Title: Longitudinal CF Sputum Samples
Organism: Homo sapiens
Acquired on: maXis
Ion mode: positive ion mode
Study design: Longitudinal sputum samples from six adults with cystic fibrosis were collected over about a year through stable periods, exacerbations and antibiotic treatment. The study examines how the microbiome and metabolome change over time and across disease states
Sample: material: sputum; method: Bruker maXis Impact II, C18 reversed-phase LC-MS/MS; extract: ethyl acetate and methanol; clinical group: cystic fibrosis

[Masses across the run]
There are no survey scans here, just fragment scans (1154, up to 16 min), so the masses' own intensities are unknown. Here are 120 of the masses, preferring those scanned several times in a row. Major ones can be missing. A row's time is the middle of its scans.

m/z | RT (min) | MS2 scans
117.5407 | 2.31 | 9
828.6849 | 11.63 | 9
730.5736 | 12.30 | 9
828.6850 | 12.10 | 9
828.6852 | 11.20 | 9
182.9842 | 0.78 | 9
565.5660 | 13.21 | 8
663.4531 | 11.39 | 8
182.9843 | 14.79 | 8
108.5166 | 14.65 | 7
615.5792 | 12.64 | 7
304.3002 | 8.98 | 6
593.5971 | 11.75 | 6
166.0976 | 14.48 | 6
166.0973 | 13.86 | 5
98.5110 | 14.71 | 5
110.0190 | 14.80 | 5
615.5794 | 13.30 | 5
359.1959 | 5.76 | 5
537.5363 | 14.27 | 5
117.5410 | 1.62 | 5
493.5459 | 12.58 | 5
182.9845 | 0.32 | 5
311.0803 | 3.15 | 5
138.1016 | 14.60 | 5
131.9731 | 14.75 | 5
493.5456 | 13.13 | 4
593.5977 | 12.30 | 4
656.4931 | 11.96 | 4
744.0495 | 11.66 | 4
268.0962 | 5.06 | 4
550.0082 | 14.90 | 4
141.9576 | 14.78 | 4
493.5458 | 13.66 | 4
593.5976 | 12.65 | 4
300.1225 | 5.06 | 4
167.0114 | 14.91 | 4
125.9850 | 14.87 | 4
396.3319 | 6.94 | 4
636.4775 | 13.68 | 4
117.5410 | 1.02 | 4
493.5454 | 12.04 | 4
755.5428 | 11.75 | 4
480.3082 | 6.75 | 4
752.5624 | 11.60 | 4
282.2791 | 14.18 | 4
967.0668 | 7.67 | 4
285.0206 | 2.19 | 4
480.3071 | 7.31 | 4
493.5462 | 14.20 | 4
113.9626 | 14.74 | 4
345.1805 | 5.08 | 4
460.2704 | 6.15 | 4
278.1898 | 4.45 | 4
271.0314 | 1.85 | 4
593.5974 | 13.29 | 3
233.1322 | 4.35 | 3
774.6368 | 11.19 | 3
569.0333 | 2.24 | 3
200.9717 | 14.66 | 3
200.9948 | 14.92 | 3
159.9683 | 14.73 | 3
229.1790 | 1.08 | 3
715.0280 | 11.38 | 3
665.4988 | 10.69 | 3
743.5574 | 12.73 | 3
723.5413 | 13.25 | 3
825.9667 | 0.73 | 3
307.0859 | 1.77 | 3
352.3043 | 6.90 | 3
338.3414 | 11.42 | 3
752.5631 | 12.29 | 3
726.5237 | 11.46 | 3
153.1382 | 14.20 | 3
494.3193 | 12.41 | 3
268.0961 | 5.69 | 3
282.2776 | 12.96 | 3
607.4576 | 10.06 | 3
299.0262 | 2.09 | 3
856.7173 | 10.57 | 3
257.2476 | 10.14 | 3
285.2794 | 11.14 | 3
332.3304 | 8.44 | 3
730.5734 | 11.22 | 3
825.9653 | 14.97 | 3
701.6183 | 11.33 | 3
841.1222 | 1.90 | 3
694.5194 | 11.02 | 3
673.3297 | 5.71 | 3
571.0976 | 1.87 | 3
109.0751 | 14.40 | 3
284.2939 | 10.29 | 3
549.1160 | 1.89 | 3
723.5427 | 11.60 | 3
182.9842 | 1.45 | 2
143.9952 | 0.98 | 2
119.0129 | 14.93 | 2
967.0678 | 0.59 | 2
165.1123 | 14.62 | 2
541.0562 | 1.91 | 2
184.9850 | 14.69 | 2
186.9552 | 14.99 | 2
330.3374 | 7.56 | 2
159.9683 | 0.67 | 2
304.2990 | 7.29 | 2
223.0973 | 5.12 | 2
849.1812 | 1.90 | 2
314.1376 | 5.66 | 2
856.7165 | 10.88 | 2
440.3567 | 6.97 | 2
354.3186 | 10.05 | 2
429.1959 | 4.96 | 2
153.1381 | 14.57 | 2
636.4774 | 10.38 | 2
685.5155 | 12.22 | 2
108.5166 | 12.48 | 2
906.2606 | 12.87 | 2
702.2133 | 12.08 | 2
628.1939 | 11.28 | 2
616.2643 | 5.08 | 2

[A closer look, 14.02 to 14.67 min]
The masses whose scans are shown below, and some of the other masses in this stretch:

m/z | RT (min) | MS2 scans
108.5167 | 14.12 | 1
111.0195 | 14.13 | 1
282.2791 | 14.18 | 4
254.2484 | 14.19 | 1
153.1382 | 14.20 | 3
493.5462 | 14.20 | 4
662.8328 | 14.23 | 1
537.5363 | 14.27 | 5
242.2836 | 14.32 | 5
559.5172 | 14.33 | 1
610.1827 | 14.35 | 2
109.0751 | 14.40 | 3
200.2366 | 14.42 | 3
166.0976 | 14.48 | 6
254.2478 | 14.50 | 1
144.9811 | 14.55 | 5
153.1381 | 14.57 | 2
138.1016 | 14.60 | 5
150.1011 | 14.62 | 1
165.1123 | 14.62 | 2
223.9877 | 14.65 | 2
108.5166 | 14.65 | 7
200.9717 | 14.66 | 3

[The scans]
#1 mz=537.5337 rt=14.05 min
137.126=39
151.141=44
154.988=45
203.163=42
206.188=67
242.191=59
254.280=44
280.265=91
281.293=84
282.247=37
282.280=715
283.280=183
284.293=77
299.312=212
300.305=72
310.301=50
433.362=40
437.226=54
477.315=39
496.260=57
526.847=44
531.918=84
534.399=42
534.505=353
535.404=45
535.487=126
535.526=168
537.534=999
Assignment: Best ion formula, uncertain: C34H69N2O2+.

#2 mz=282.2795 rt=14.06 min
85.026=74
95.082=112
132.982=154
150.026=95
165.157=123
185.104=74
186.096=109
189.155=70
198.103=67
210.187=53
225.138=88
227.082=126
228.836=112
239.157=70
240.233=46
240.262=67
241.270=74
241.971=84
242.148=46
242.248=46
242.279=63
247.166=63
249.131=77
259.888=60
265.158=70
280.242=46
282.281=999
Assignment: Best ion formula, uncertain: C18H36NO+. This scan alone may not settle the call.

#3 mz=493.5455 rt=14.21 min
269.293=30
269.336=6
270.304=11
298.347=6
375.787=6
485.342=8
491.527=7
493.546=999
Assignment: Tentative formulas, best first: C33H69N2+ 0.37. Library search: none.

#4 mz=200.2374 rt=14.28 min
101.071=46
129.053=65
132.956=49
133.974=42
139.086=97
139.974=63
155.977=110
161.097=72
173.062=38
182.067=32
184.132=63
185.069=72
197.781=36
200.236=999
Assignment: Best ion formula, uncertain: C13H30N+. This scan alone may not settle the call.

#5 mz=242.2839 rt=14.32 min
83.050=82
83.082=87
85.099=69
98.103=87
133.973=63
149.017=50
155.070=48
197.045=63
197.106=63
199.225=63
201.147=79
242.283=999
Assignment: Best ion formula, uncertain: C16H36N+.

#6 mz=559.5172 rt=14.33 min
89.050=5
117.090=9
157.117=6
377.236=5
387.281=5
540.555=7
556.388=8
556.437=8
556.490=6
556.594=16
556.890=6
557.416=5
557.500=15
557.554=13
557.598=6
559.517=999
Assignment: The ion is C34H68N2NaO2+. Another ion of the same compound would help confirm this.

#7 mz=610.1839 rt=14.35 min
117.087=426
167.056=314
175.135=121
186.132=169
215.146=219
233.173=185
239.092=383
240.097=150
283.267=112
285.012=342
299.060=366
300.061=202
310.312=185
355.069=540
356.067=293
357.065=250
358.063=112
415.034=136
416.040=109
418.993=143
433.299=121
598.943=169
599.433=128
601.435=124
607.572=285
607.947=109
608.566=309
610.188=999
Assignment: Likely siloxane background ion. This scan alone may not settle the call. Estimated probability 0.93.

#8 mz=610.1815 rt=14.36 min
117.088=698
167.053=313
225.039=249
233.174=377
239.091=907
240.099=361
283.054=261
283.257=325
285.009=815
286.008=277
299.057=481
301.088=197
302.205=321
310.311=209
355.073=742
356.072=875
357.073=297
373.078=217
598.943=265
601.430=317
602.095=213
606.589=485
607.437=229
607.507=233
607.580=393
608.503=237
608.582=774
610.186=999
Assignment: Likely siloxane background ion. This scan alone may not settle the call. Estimated probability 0.93.

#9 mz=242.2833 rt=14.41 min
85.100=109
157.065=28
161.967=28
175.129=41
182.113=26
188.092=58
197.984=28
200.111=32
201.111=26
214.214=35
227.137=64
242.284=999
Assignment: The ion is C16H36N+.

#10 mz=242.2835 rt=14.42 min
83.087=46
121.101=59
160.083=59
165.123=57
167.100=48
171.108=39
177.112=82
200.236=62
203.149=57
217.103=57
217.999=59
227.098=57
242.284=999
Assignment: The ion is C16H36N+. This scan alone may not settle the call.

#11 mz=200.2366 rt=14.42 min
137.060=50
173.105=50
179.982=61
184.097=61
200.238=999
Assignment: Best ion formula, uncertain: C13H30N+.

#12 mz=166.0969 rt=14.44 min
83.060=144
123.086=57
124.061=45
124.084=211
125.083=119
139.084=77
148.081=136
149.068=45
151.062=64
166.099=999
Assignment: Best ion formula, uncertain: C8H12N3O+. This scan alone may not settle the call.

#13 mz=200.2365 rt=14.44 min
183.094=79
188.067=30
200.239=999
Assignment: Best ion formula, uncertain: C13H30N+. This scan alone may not settle the call.

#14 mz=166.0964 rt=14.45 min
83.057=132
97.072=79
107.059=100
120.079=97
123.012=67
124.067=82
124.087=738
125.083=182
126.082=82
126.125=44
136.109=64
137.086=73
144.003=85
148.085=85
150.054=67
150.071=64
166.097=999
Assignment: Best ion formula, uncertain: C8H12N3O+. This scan alone may not settle the call. Estimated probability 0.79.
Candidates for C8H11N3O [M+H]+, with the chance of each: N-(2,5-dimethylpyrimidin-4-yl)acetamide, CC(=O)Nc1nc(C)ncc1C (in silico) (0.06); CC(=O)Nc1cnc(C)nc1C (in silico) (0.03); CC(=O)Nc1nc(C)cnc1C (in silico) (0.03); none of these (0.88)
Peak assignments: 124.087: C6H10N3+ (loss of C2H2O); 148.085: C8H10N3+ (loss of H2O); 166.097: C8H12N3O+ precursor

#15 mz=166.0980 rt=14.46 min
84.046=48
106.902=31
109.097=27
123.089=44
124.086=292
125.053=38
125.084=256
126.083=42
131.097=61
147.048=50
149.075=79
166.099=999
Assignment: Tentative formulas, best first: C8H12N3O+ 0.51. Top candidate: [M+H]+ of C8H11N3O. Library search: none.

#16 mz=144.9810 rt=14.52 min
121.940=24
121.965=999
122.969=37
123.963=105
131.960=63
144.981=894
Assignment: Likely inorganic or metal-containing ion. Estimated probability 0.80.

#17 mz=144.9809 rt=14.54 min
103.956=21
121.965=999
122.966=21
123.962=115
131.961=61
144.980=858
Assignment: Likely inorganic or metal-containing ion. Estimated probability 0.80.

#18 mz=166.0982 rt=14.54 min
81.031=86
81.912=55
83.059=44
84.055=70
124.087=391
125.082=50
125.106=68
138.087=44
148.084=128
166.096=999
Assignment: C8H12N3O+; most likely C8H11N3O as [M+H]+. No structure assigned. Estimated probability 0.90.
Candidates for C8H11N3O [M+H]+, with the chance of each: N-(4,6-dimethylpyrimidin-2-yl)acetamide, CC(=O)Nc1nc(C)cc(C)n1 (0.06); 1-(4,6-dimethyl-1,3,5-triazin-2-yl)propan-2-one, CC(=O)Cc1nc(C)nc(C)n1 (0.05); CC(=O)Nc1cnc(C)nc1C (in silico) (0.03); N-(2,5-dimethylpyrimidin-4-yl)acetamide, CC(=O)Nc1nc(C)ncc1C (in silico) (0.03); none of these (0.83)
Peak assignments: 83.059: C4H7N2+ (loss of C4H5NO); 84.055: C3H6N3+ (loss of C5H6O); 124.087: C6H10N3+ (loss of C2H2O); 166.096: C8H12N3O+ precursor

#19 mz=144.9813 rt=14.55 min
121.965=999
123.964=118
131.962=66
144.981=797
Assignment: Likely inorganic or metal-containing ion. Estimated probability 0.80.

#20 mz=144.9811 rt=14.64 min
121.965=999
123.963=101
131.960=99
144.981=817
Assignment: Likely inorganic or metal-containing ion. Estimated probability 0.80.

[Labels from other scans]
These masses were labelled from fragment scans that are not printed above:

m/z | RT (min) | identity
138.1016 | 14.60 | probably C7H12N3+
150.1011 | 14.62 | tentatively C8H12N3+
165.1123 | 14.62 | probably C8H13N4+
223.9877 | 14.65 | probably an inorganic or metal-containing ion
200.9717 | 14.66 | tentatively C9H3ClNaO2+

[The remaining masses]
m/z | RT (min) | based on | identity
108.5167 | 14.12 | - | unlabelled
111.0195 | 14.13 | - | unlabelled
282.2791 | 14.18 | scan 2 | tentatively C18H36NO+
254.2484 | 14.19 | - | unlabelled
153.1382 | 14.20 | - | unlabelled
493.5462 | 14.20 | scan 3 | unlabelled
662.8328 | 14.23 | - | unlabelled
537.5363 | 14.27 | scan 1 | tentatively C34H69N2O2+
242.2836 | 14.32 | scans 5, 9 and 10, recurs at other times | tentatively C16H36N+ (perhaps background, or a peak's tail)
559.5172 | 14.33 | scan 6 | probably C34H68N2NaO2+
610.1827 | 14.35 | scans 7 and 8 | probably a siloxane background ion
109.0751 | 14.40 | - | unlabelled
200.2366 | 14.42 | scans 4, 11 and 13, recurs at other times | tentatively C13H30N+ (perhaps background, or a peak's tail)
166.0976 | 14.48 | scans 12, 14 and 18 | probably C8H11N3O [M+H]+
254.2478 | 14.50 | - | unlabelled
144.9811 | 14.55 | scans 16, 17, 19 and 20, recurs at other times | probably an inorganic or metal-containing ion (perhaps background, or a peak's tail)
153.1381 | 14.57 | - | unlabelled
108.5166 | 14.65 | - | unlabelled